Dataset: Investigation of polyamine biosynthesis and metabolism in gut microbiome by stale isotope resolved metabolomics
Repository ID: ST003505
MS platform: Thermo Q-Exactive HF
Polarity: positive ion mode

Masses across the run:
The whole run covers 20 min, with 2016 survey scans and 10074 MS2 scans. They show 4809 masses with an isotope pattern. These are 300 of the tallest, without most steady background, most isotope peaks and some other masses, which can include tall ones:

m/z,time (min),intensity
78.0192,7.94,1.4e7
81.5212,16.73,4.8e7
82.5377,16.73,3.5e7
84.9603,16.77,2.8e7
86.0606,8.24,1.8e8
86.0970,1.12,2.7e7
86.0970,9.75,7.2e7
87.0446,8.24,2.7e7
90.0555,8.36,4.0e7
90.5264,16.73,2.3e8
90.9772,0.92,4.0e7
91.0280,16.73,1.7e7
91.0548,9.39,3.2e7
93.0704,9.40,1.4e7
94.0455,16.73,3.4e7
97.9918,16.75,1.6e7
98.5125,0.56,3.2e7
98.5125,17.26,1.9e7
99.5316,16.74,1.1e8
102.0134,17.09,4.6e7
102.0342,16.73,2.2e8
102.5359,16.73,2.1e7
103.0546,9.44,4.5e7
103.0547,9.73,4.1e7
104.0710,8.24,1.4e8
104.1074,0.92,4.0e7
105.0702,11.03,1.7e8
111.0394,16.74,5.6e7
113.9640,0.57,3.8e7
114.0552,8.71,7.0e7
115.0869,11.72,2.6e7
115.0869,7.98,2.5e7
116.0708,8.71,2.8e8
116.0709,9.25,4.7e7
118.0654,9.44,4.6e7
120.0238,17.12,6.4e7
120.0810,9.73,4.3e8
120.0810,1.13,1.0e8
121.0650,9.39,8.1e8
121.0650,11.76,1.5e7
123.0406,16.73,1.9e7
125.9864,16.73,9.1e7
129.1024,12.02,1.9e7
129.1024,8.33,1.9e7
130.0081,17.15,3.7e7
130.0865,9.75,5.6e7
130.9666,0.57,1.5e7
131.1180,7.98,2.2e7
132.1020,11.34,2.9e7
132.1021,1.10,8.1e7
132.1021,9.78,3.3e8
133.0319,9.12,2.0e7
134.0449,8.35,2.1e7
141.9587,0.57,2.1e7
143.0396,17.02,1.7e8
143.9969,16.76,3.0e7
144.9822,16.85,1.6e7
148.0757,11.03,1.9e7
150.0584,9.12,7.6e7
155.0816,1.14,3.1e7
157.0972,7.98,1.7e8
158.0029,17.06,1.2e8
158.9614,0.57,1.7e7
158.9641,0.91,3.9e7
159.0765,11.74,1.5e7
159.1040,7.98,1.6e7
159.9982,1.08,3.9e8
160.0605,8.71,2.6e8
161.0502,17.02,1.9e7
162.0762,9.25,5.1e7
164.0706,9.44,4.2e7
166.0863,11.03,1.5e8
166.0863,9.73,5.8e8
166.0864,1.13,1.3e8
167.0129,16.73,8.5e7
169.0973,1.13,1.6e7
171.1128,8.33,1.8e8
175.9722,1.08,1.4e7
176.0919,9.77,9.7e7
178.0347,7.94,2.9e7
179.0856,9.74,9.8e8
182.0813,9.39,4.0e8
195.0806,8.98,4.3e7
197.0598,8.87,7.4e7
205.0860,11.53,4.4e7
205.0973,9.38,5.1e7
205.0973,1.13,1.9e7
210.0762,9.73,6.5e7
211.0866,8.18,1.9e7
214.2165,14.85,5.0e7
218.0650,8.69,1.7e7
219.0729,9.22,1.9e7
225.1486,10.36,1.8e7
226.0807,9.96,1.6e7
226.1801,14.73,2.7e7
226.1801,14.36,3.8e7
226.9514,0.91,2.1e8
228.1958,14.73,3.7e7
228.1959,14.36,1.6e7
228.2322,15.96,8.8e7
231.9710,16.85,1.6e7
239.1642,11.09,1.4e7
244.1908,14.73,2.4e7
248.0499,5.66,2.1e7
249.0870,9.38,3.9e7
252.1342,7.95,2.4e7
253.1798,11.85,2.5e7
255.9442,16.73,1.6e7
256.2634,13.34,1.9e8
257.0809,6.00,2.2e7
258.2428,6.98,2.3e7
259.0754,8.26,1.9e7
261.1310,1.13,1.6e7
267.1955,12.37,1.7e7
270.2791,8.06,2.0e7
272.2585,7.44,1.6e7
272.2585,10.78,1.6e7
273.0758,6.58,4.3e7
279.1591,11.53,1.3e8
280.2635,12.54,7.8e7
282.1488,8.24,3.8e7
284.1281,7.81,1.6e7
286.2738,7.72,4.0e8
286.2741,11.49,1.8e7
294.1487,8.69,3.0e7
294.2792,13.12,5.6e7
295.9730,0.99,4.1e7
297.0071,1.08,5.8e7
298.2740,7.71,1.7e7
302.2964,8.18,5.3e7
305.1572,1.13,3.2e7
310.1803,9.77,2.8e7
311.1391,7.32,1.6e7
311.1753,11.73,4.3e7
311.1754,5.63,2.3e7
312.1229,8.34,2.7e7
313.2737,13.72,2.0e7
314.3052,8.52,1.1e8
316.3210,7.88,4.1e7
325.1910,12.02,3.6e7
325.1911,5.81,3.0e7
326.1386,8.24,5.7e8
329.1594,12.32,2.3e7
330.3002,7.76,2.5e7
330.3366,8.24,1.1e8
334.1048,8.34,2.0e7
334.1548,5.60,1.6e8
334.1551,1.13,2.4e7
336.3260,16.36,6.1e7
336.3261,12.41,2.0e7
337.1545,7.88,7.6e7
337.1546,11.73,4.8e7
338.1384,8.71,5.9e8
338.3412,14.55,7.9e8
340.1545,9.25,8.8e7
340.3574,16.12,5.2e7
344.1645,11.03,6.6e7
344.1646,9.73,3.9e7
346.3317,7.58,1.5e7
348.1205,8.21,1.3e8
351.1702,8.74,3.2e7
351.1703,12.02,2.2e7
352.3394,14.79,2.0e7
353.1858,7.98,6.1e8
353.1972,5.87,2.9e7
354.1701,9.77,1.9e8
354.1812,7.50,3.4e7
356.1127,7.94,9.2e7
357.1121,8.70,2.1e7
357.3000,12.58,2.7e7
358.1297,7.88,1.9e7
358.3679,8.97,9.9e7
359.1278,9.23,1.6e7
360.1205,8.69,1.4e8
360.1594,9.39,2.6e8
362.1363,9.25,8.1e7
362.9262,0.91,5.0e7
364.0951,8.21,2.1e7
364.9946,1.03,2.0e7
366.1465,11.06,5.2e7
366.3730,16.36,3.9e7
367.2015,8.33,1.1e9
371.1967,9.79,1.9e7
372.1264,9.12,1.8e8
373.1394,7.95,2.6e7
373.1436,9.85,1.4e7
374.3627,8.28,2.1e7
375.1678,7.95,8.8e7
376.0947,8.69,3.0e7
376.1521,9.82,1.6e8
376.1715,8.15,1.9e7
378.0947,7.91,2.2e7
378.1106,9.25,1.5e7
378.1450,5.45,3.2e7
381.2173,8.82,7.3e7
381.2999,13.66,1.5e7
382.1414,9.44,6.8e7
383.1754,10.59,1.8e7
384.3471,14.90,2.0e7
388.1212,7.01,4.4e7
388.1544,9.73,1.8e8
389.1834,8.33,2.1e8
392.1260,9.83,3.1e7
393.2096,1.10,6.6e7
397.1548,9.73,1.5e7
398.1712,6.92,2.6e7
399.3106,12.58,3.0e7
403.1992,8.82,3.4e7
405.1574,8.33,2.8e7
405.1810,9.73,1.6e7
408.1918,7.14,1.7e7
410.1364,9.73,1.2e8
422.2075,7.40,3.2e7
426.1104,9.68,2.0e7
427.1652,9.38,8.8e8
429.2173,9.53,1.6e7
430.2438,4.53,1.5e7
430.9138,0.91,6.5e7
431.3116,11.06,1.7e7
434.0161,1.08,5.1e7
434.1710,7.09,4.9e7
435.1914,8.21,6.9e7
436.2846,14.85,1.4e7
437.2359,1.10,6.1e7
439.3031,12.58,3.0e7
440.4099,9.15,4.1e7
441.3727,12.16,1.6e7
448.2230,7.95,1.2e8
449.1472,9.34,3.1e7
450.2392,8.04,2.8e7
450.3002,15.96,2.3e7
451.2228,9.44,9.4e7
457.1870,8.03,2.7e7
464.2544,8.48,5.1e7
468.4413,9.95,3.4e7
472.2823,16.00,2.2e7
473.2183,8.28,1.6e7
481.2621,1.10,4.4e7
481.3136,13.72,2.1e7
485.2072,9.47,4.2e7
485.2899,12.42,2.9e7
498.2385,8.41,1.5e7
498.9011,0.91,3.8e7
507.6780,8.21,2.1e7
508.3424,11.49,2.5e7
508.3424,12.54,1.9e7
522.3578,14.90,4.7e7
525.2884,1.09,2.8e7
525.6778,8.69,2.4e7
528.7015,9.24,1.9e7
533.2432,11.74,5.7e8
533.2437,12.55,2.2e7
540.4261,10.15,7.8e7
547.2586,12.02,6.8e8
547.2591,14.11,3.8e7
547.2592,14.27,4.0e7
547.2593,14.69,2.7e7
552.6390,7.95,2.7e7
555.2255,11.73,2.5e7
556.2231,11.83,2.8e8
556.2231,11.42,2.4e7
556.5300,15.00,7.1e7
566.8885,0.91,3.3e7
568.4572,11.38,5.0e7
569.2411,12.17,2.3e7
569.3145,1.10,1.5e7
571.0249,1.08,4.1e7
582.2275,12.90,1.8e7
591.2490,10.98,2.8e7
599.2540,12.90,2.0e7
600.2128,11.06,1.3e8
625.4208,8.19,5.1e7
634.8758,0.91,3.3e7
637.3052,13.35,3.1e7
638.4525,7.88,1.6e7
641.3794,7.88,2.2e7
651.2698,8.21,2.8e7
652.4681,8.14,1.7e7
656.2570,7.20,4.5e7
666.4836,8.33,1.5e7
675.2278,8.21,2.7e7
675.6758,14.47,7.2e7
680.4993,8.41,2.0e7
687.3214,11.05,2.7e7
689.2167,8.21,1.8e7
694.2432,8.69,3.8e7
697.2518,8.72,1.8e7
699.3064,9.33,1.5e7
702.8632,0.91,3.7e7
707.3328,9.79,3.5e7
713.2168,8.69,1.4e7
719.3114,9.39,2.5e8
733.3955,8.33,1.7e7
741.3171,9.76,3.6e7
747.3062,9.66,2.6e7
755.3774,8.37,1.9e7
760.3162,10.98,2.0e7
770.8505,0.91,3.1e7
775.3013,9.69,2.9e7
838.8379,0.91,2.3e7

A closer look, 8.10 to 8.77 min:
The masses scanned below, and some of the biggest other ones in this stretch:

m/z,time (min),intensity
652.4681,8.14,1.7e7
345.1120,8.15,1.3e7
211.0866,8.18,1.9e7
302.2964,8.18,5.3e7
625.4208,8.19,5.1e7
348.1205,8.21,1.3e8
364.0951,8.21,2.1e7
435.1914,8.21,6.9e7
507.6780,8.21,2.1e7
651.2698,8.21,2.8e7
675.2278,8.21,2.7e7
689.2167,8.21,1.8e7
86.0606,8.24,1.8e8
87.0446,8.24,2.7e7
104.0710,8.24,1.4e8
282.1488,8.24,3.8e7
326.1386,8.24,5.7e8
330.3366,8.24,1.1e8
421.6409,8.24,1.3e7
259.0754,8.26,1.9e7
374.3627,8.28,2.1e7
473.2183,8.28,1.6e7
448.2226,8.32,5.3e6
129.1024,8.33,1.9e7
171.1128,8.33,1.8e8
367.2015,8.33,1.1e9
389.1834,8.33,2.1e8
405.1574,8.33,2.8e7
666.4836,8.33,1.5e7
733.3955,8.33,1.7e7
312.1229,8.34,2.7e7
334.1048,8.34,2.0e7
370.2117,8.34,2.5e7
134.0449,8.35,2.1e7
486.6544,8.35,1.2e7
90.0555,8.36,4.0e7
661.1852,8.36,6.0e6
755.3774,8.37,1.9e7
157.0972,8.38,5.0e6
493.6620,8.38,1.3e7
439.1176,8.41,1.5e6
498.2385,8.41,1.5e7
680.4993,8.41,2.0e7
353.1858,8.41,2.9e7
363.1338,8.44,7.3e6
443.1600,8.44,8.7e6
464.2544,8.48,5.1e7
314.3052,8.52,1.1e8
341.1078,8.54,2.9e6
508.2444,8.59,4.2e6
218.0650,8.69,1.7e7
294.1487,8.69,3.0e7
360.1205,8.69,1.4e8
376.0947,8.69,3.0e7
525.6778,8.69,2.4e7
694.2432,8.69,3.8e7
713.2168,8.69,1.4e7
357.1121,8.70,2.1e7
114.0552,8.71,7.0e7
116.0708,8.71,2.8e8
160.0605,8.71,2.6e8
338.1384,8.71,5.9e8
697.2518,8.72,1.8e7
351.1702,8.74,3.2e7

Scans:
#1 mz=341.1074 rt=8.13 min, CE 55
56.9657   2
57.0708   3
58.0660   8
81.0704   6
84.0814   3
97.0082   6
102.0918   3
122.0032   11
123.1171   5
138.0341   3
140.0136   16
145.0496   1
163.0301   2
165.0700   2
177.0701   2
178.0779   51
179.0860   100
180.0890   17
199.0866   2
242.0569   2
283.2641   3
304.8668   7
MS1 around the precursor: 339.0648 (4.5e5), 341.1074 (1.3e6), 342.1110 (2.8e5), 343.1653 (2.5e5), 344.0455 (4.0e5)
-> By mass alone: 123.1171 C9H15+, 81.0704 C6H9+.

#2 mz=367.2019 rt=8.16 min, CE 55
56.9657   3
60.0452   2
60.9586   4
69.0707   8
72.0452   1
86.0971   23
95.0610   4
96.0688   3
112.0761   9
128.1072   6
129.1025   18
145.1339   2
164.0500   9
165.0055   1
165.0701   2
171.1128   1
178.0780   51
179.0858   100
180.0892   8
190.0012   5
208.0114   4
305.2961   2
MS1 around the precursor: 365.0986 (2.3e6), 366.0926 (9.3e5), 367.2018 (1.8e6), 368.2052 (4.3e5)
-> C22H27N2O3+; most likely C22H26N2O3 as [M+H]+. No structure assigned. Confidence 0.98.
Structure candidates for C22H26N2O3 [M+H]+, most likely first:
- CC(=O)NCCCCCNC(=O)OCC1c2ccccc2-c2ccccc21 (in silico) (22%)
- other (78%)
Peak formulas, by exact mass:
- 179.0858: C14H11+
- 178.0780: C14H10+•
- 129.1025: C6H13N2O+
- 128.1072: C7H14NO+
- 112.0761: C6H10NO+
- 95.0610: C5H7N2+
- 86.0971: C5H12N+
- 69.0707: C5H9+

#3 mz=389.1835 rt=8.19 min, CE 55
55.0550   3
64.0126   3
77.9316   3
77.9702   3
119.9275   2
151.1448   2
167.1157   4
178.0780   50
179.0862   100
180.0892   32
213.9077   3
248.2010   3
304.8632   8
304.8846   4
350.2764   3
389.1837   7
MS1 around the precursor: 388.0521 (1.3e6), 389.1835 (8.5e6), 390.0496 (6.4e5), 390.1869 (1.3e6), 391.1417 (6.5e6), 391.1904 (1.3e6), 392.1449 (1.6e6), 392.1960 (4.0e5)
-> Appears at about the same time as scan 2, and together they fit one molecule, C22H26N2O3, as [M+H]+ there and [M+Na]+ here. So this ion is probably C22H26N2NaO3+.
Peak formulas, by exact mass:
- 389.1837: C22H26N2NaO3+ precursor
- 179.0862: C14H11+
- 178.0780: C14H10+•
- 167.1157: C7H16N2NaO+

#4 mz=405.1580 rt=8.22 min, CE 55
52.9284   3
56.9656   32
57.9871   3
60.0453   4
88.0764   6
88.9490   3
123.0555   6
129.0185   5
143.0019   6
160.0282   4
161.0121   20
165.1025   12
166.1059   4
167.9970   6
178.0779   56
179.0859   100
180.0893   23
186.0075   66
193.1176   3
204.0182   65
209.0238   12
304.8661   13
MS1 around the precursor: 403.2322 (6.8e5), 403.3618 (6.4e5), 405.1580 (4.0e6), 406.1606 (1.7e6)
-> Appears at about the same time as scan 2, and the two masses fit one molecule, C22H26N2O3, as [M+H]+ there and [M+K]+ here. That would make the ion C22H26KN2O3+.
Peak formulas, by exact mass:
- 179.0859: C14H11+
- 178.0779: C14H10+•
- 165.1025: C9H13N2O+
- 161.0121: C6H6KN2O+
- 143.0019: C6H4KN2+
- 123.0555: C6H7N2O+
- 88.0764: C4H10NO+

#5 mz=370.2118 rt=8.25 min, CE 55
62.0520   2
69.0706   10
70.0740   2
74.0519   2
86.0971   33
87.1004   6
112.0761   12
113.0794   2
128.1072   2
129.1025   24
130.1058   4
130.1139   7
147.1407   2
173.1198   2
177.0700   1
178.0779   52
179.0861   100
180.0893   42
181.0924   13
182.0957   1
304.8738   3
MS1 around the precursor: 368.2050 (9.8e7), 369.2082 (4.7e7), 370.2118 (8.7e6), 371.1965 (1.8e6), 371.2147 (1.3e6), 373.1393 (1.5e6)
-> Tentative composition C21H28N3O3+. Confidence 0.63.
Peak formulas, by exact mass:
- 179.0861: C14H11+
- 178.0779: C14H10+•
- 129.1025: C6H13N2O+
- 112.0761: C6H10NO+
- 86.0971: C5H12N+
- 69.0706: C5H9+

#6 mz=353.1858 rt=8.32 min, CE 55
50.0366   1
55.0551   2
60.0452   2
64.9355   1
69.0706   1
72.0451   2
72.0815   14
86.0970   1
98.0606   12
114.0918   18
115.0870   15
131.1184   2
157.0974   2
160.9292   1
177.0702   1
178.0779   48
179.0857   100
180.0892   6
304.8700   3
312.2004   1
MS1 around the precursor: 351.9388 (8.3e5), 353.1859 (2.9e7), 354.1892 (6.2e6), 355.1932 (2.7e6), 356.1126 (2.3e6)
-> C21H25N2O3+; most likely C21H24N2O3 as [M+H]+. No structure assigned. Confidence 0.97. Likely class: Fluorenes.
Structure candidates for C21H24N2O3 [M+H]+, most likely first:
- CC(=O)NCCCCNC(=O)OCC1c2ccccc2-c2ccccc21 (in silico) (22%)
- other (78%)
Peak formulas, by exact mass:
- 179.0857: C14H11+
- 178.0779: C14H10+•
- 115.0870: C5H11N2O+
- 114.0918: C6H12NO+
- 98.0606: C5H8NO+
- 72.0815: C4H10N+

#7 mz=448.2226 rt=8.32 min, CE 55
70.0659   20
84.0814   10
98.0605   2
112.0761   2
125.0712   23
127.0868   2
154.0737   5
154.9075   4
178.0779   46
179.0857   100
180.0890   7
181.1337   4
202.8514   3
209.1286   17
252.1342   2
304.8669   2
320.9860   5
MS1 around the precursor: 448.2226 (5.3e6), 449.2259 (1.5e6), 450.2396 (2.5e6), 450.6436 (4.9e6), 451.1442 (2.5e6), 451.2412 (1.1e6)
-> C26H30N3O4+; most likely C26H29N3O4 as [M+H]+. No structure assigned. Confidence 0.87. Likely class: Fluorenes.
Structure candidates for C26H29N3O4 [M+H]+, most likely first:
- O=C(NCCCCC1NC(=O)C2CCCN2C1=O)OCC1c2ccccc2-c2ccccc21 (in silico) (16%)
- other (84%)
Peak formulas, by exact mass:
- 209.1286: C11H17N2O2+
- 179.0857: C14H11+
- 178.0779: C14H10+•
- 125.0712: C6H9N2O+
- 84.0814: C5H10N+
- 70.0659: C4H8N+

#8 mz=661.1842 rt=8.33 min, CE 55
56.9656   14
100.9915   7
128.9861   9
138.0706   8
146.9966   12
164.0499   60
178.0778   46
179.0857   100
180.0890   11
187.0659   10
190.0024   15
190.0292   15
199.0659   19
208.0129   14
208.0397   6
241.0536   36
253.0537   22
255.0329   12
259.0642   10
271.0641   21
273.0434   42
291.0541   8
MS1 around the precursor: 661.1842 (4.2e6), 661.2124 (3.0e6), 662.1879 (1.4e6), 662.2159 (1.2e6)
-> Not annotated.

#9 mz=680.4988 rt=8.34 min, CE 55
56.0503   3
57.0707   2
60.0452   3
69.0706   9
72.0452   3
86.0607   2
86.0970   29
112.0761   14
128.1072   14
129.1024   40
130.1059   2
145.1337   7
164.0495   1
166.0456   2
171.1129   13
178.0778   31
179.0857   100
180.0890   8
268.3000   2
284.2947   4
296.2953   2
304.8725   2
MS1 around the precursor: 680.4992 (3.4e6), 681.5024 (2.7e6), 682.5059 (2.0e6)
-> By mass alone: 129.1024 C6H13N2O+, 128.1072 C7H14NO+, 112.0761 C6H10NO+, 86.0970 C5H12N+, 69.0706 C5H9+. Possible markers: 86.0970 (leucine or isoleucine immonium).

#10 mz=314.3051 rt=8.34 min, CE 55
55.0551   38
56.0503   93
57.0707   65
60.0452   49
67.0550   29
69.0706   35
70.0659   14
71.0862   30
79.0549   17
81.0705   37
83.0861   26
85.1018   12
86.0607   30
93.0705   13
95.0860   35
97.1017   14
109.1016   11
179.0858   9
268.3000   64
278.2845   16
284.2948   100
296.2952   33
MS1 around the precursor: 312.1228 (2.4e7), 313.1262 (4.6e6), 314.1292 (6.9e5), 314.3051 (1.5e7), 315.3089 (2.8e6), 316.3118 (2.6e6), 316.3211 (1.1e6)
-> Ion formula C19H40NO2+; adduct and structure open. Confidence 1.00.
Peak formulas, by exact mass:
- 109.1016: C8H13+
- 97.1017: C7H13+
- 95.0860: C7H11+
- 93.0705: C7H9+
- 86.0607: C4H8NO+
- 85.1018: C6H13+
- 83.0861: C6H11+
- 81.0705: C6H9+
- 79.0549: C6H7+
- 71.0862: C5H11+
- 70.0659: C4H8N+
- 69.0706: C5H9+
- 67.0550: C5H7+
- 60.0452: C2H6NO+
- 57.0707: C4H9+
- 56.0503: C3H6N+
- 55.0551: C4H7+

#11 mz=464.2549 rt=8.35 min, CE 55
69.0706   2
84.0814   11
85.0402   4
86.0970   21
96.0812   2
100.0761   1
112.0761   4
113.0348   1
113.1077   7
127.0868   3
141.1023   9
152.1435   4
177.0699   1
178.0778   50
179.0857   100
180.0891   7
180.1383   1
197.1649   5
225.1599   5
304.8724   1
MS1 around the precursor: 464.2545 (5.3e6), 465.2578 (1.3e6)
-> Tentative composition C27H34N3O4+. Confidence 0.51.
Peak formulas, by exact mass:
- 225.1599: C12H21N2O2+
- 197.1649: C11H21N2O+
- 179.0857: C14H11+
- 178.0778: C14H10+•
- 152.1435: C10H18N+
- 141.1023: C7H13N2O+
- 113.1077: C6H13N2+
- 112.0761: C6H10NO+
- 86.0970: C5H12N+
- 85.0402: C3H5N2O+
- 84.0814: C5H10N+

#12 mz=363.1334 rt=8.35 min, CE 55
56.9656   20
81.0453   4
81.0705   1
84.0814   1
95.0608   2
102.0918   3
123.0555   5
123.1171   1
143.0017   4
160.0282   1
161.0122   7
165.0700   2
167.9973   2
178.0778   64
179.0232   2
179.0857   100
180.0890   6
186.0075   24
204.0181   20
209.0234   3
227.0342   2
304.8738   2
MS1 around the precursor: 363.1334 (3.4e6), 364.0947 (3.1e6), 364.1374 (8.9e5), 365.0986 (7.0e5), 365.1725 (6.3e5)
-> Tentative composition C21H19N2O4+. Confidence 0.61.
Structure candidates for C21H18N2O4 [M+H]+, most likely first:
- Cn1cc(NC(=O)OCC2c3ccccc3-c3ccccc32)cc1C(=O)O (49%)
- other (51%)
Peak formulas, by exact mass:
- 179.0857: C14H11+
- 178.0778: C14H10+•
- 123.0555: C6H7N2O+
- 81.0453: C4H5N2+

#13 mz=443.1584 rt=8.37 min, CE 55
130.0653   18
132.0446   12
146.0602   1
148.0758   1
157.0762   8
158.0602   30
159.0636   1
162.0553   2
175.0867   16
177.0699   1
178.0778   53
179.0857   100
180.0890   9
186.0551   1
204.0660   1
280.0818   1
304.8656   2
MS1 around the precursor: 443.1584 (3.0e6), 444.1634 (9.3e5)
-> C26H23N2O5+; most likely C26H22N2O5 as [M+H]+. No structure assigned. Confidence 0.85.
Structure candidates for C26H22N2O5 [M+H]+, most likely first:
- O=C(NC(CC1C(=O)Nc2ccccc21)C(=O)O)OCC1c2ccccc2-c2ccccc21 (46%)
- O=C(O)C1CC2(O)c3ccccc3NC2N1C(=O)OCC1c2ccccc2-c2ccccc21 (in silico) (6%)
- other (48%)
Peak formulas, by exact mass:
- 179.0857: C14H11+
- 178.0778: C14H10+•
- 175.0867: C10H11N2O+
- 158.0602: C10H8NO+
- 157.0762: C10H9N2+
- 132.0446: C8H6NO+
- 130.0653: C9H8N+

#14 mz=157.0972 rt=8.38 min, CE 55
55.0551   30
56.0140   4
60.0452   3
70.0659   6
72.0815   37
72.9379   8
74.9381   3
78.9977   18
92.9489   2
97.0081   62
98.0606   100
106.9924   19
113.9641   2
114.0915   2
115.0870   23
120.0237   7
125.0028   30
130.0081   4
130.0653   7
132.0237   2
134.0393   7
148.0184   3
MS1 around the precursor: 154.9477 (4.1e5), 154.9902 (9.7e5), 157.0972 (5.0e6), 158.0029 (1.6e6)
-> Ion formula C7H13N2O2+; adduct and structure open. Confidence 1.00.
Peak formulas, by exact mass:
- 115.0870: C5H11N2O+
- 98.0606: C5H8NO+
- 72.0815: C4H10N+
- 70.0659: C4H8N+
- 56.0140: C2H2NO+
- 55.0551: C4H7+

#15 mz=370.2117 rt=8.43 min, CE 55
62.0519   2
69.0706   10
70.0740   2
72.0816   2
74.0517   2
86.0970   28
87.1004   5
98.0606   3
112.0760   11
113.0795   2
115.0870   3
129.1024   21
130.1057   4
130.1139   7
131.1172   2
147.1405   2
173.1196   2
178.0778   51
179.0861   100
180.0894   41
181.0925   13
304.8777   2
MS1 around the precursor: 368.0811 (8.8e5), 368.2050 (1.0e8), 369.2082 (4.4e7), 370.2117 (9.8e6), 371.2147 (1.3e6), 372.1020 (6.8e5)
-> Tentative composition C21H28N3O3+. Confidence 0.63.
Peak formulas, by exact mass:
- 179.0861: C14H11+
- 178.0778: C14H10+•
- 129.1024: C6H13N2O+
- 112.0760: C6H10NO+
- 86.0970: C5H12N+
- 69.0706: C5H9+

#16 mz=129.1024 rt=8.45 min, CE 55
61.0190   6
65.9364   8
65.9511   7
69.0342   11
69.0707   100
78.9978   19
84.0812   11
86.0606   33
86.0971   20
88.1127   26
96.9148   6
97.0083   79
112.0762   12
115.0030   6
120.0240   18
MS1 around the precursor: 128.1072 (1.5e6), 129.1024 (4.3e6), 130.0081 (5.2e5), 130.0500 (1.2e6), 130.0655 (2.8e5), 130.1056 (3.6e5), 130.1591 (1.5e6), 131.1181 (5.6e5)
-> This mass peaks at the same time as that of scan 2, whose fragments include this mass, so it may be a piece broken off in the ion source. From this scan alone: C6H13N2O+; most likely C6H12N2O as [M+H]+. No structure assigned. Confidence 0.85.
Structure candidates for C6H12N2O [M+H]+, most likely first:
- piperidine-1-carboxamide, NC(=O)N1CCCCC1 (15%)
- 5-isocyanatopentan-1-amine, NCCCCCN=C=O (12%)
- other (73%)
Peak formulas, by exact mass:
- 112.0762: C6H10NO+
- 86.0971: C5H12N+
- 86.0606: C4H8NO+
- 84.0812: C5H10N+
- 69.0707: C5H9+
- 69.0342: C4H5O+

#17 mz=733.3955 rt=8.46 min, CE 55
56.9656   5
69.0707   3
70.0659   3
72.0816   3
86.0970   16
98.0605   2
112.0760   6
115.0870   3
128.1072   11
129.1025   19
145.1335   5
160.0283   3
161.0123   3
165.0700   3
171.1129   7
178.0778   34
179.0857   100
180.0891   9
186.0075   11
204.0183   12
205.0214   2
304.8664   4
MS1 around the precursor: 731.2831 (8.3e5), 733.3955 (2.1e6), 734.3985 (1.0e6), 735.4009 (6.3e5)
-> This mass peaks at the same time as that of scan 2, and together they fit one molecule, C22H26N2O3, as [M+H]+ there and [2M+H]+ here. That would make the ion C44H53N4O6+.
Peak formulas, by exact mass:
- 179.0857: C14H11+
- 178.0778: C14H10+•
- 171.1129: C8H15N2O2+
- 145.1335: C7H17N2O+
- 129.1025: C6H13N2O+
- 128.1072: C7H14NO+
- 112.0760: C6H10NO+
- 86.0970: C5H12N+

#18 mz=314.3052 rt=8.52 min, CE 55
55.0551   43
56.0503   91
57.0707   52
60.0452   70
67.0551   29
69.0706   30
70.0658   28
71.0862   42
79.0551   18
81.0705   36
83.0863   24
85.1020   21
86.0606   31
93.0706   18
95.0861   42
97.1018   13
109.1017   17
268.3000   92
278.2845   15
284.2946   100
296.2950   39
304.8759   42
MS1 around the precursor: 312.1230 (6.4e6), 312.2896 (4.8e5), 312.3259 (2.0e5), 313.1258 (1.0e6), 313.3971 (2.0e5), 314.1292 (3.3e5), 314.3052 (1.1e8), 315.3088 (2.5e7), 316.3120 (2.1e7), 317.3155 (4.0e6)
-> Ion formula C19H40NO2+; adduct and structure open. Confidence 1.00.
Peak formulas, by exact mass:
- 109.1017: C8H13+
- 97.1018: C7H13+
- 95.0861: C7H11+
- 93.0706: C7H9+
- 86.0606: C4H8NO+
- 85.1020: C6H13+
- 83.0863: C6H11+
- 81.0705: C6H9+
- 79.0551: C6H7+
- 71.0862: C5H11+
- 70.0658: C4H8N+
- 69.0706: C5H9+
- 67.0551: C5H7+
- 60.0452: C2H6NO+
- 57.0707: C4H9+
- 56.0503: C3H6N+
- 55.0551: C4H7+

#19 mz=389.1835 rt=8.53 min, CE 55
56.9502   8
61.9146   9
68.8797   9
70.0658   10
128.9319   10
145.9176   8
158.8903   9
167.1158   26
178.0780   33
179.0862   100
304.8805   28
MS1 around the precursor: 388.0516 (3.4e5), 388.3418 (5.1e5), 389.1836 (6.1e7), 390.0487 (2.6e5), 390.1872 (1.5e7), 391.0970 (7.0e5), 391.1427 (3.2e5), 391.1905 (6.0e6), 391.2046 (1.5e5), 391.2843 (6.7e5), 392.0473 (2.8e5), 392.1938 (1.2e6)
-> This mass peaks at the same time as that of scan 2, and together they fit one molecule, C22H26N2O3, as [M+H]+ there and [M+Na]+ here. The ion is then C22H26N2NaO3+.
Peak formulas, by exact mass:
- 179.0862: C14H11+
- 178.0780: C14H10+•
- 167.1158: C7H16N2NaO+
- 70.0658: C4H8N+

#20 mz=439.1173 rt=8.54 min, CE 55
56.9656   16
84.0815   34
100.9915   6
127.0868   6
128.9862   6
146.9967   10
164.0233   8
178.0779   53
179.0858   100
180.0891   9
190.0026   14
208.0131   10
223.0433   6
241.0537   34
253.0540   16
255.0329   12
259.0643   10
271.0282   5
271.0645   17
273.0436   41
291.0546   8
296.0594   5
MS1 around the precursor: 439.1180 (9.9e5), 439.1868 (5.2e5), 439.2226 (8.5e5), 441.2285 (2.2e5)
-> By mass alone: 127.0868 C6H11N2O+, 84.0815 C5H10N+. Possible markers: 84.0815 (lysine or pipecolate immonium). The spectrum may be mixed.

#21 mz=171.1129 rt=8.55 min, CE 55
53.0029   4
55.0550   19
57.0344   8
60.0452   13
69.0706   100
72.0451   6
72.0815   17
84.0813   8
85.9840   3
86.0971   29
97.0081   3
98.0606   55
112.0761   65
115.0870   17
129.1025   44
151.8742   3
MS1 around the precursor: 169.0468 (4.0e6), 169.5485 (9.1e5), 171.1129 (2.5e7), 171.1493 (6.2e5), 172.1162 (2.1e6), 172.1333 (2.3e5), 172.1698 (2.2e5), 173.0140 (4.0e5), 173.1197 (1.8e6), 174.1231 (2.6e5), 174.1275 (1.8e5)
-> C8H15N2O2+; most likely C8H14N2O2 as [M+H]+. No structure assigned. Confidence 0.83.
Peak formulas, by exact mass:
- 129.1025: C6H13N2O+
- 115.0870: C5H11N2O+
- 112.0761: C6H10NO+
- 98.0606: C5H8NO+
- 86.0971: C5H12N+
- 84.0813: C5H10N+
- 72.0815: C4H10N+
- 72.0451: C3H6NO+
- 69.0706: C5H9+
- 60.0452: C2H6NO+
- 57.0344: C3H5O+
- 55.0550: C4H7+

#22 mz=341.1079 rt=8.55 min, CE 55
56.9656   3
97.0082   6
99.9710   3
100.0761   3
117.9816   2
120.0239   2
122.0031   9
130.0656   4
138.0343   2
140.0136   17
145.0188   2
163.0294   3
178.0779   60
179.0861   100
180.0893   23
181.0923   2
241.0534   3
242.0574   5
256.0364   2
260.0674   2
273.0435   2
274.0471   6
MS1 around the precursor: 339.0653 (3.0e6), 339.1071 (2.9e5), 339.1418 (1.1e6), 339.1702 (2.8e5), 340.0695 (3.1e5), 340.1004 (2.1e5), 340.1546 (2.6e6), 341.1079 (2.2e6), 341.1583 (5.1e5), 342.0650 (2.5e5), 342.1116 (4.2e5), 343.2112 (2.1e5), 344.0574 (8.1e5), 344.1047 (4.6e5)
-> Formula candidates: C15H22N2O3PS+ 0.08.

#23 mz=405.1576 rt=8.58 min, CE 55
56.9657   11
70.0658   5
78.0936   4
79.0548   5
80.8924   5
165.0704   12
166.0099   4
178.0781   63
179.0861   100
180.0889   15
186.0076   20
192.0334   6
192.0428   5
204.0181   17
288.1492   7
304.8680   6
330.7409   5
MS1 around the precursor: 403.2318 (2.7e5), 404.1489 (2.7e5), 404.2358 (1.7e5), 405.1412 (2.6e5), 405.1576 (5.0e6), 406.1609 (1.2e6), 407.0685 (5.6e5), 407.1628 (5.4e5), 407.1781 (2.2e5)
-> This mass peaks at the same time as that of scan 2, and the two masses fit one molecule, C22H26N2O3, as [M+H]+ there and [M+K]+ here. So this ion is probably C22H26KN2O3+.
Peak formulas, by exact mass:
- 192.0428: C8H11KNO2+
- 179.0861: C14H11+
- 178.0781: C14H10+•
- 165.0704: C13H9+
- 79.0548: C6H7+
- 70.0658: C4H8N+

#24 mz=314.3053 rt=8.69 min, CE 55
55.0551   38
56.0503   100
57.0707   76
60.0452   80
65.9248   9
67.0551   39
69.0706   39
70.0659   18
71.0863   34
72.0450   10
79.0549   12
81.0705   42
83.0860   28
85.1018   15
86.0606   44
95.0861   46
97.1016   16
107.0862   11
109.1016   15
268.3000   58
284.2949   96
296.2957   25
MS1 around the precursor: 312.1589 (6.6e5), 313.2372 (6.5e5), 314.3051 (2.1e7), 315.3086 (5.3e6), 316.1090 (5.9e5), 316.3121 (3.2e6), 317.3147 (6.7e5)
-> Ion formula C19H40NO2+; adduct and structure open. Confidence 1.00.
Peak formulas, by exact mass:
- 296.2957: C19H38NO+
- 109.1016: C8H13+
- 107.0862: C8H11+
- 97.1016: C7H13+
- 95.0861: C7H11+
- 86.0606: C4H8NO+
- 85.1018: C6H13+
- 83.0860: C6H11+
- 81.0705: C6H9+
- 79.0549: C6H7+
- 72.0450: C3H6NO+
- 71.0863: C5H11+
- 70.0659: C4H8N+
- 69.0706: C5H9+
- 67.0551: C5H7+
- 60.0452: C2H6NO+
- 57.0707: C4H9+
- 56.0503: C3H6N+
- 55.0551: C4H7+

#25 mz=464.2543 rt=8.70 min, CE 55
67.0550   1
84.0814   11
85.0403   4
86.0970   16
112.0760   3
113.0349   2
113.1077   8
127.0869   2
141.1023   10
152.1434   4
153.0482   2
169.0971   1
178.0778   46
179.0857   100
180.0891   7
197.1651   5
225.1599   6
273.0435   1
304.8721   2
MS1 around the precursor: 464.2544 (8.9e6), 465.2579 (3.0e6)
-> Tentative composition C27H34N3O4+. Confidence 0.51.
Peak formulas, by exact mass:
- 225.1599: C12H21N2O2+
- 197.1651: C11H21N2O+
- 179.0857: C14H11+
- 178.0778: C14H10+•
- 141.1023: C7H13N2O+
- 113.1077: C6H13N2+
- 86.0970: C5H12N+
- 85.0403: C3H5N2O+
- 84.0814: C5H10N+

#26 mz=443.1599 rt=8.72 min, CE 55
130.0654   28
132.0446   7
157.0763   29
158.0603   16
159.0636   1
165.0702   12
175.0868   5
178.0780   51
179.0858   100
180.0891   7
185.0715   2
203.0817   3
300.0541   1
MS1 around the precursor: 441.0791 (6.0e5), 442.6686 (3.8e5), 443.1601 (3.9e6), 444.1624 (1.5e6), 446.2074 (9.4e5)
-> C26H23N2O5+; most likely C26H22N2O5 as [M+H]+. No structure assigned. Confidence 0.85.
Structure candidates for C26H22N2O5 [M+H]+, most likely first:
- O=C(NC(CC1C(=O)Nc2ccccc21)C(=O)O)OCC1c2ccccc2-c2ccccc21 (46%)
- O=C(O)C1CC2(O)c3ccccc3NC2N1C(=O)OCC1c2ccccc2-c2ccccc21 (in silico) (6%)
- other (48%)
Peak formulas, by exact mass:
- 179.0858: C14H11+
- 178.0780: C14H10+•
- 175.0868: C10H11N2O+
- 165.0702: C13H9+
- 158.0603: C10H8NO+
- 157.0763: C10H9N2+
- 132.0446: C8H6NO+
- 130.0654: C9H8N+

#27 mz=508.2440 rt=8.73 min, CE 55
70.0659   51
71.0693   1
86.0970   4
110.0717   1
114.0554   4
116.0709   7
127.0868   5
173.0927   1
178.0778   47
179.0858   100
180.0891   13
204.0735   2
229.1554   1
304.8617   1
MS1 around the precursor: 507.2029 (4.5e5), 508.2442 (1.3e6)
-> Tentatively CC(C)CC(NC(=O)C1CCCN1C(=O)CNC(=O)OCC1c2ccccc2-c2ccccc21)C(=O)O or a related isomer (C28H33N3O6, [M+H]+). Confidence 0.52. Likely class: Polypeptides.
Structure candidates for C28H33N3O6 [M+H]+, most likely first:
- CC(C)CC(NC(=O)C1CCCN1C(=O)CNC(=O)OCC1c2ccccc2-c2ccccc21)C(=O)O (18%)
- CC(C)CC(NC(=O)CNC(=O)OCC1c2ccccc2-c2ccccc21)C(=O)N1CCCC1C(=O)O (in silico) (5%)
- other (77%)
Peak formulas, by exact mass:
- 179.0858: C14H11+
- 178.0778: C14H10+•
- 127.0868: C6H11N2O+
- 116.0709: C5H10NO2+
- 114.0554: C5H8NO2+
- 86.0970: C5H12N+
- 70.0659: C4H8N+

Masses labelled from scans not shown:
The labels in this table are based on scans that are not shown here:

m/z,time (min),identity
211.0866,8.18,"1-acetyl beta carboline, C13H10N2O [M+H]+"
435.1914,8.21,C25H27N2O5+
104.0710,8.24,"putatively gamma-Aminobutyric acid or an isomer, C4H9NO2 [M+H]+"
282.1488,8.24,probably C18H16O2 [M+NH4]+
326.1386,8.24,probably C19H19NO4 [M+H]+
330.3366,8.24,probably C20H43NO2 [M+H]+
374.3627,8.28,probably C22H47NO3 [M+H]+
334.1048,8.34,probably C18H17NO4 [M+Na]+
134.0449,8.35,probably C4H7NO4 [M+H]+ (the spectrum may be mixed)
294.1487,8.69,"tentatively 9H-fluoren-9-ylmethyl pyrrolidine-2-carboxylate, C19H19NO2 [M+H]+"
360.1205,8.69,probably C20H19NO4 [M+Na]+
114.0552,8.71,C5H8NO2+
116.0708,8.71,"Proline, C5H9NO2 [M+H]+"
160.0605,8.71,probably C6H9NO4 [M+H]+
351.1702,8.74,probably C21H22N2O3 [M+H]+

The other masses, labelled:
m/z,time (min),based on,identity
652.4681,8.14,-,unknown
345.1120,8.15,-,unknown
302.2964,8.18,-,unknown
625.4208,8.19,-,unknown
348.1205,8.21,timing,probably [M+Na]+ of the molecule that gives 326.1386 (C19H19NO4)
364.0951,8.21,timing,probably [M+K]+ of the molecule that gives 326.1386 (C19H19NO4)
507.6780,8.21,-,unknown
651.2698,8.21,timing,probably [2M+H]+ of the molecule that gives 326.1386 (C19H19NO4)
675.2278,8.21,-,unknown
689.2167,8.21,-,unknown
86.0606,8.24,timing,probably [M+H-H2O]+ of the molecule that gives 104.0710 (putatively gamma-Aminobutyric acid or an isomer)
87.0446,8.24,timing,probably [M+H-NH3]+ of the molecule that gives 104.0710 (putatively gamma-Aminobutyric acid or an isomer)
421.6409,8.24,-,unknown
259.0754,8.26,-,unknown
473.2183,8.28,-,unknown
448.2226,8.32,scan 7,probably C26H29N3O4 [M+H]+
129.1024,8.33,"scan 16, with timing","C6H13N2O+, probably an in-source fragment of the molecule that gives 367.2015 (C22H26N2O3)"
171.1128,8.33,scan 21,probably C8H14N2O2 [M+H]+
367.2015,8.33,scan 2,probably C22H26N2O3 [M+H]+
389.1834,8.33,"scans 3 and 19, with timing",probably [M+Na]+ of the molecule that gives 367.2015 (C22H26N2O3)
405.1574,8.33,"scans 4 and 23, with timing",probably [M+K]+ of the molecule that gives 367.2015 (C22H26N2O3)
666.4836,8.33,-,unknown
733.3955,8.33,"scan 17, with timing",probably [2M+H]+ of the molecule that gives 367.2015 (C22H26N2O3)
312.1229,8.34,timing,probably [M+H]+ of the molecule that gives 334.1048 (C18H17NO4)
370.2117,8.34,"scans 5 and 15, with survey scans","probably an isotope peak of 369.2082, and not the ion that its scan alone suggests"
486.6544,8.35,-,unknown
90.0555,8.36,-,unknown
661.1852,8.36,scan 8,unknown
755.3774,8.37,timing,probably [2M+Na]+ of the molecule that gives 367.2015 (C22H26N2O3)
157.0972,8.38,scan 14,C7H13N2O2+
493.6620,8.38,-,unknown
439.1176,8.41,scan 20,unknown
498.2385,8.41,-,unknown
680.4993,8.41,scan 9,unknown
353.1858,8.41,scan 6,probably C21H24N2O3 [M+H]+
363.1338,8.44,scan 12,tentatively C21H19N2O4+
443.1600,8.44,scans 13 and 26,probably C26H22N2O5 [M+H]+
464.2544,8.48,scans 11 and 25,tentatively C27H34N3O4+
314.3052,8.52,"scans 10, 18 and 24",C19H40NO2+
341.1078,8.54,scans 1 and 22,unknown
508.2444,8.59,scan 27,"tentatively CC(C)CC(NC(=O)C1CCCN1C(=O)CNC(=O)OCC1c2ccccc2-c2ccccc21)C(=O)O or an isomer, C28H33N3O6 [M+H]+"
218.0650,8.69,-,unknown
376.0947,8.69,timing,probably [M+K]+ of the molecule that gives 360.1205 (C20H19NO4)
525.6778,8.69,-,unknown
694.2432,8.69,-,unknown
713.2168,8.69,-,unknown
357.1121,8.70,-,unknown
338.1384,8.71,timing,probably [M+H]+ of the molecule that gives 360.1205 (C20H19NO4)
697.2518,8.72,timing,probably [2M+Na]+ of the molecule that gives 360.1205 (C20H19NO4)

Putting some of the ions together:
- At 8.24 min, 3 masses probably come from one molecule, putatively gamma-Aminobutyric acid or an isomer (C4H9NO2): 104.0710 [M+H]+, 86.0606 [M+H-H2O]+ and 87.0446 [M+H-NH3]+.
- At 8.24 min, 4 masses probably come from one molecule, C19H19NO4: 326.1386 [M+H]+, 348.1205 [M+Na]+, 364.0951 [M+K]+ and 651.2698 [2M+H]+.
- At 8.33 min, 6 masses probably come from one molecule, C22H26N2O3: 367.2015 [M+H]+, 389.1834 [M+Na]+, 405.1574 [M+K]+, 733.3955 [2M+H]+, 755.3774 [2M+Na]+ and 129.1024 fragment.
- At 8.34 min, 2 masses probably come from one molecule, C18H17NO4: 334.1048 [M+Na]+ and 312.1229 [M+H]+.
- At 8.69 min, 4 masses probably come from one molecule, C20H19NO4: 360.1205 [M+Na]+, 338.1384 [M+H]+, 376.0947 [M+K]+ and 697.2518 [2M+Na]+.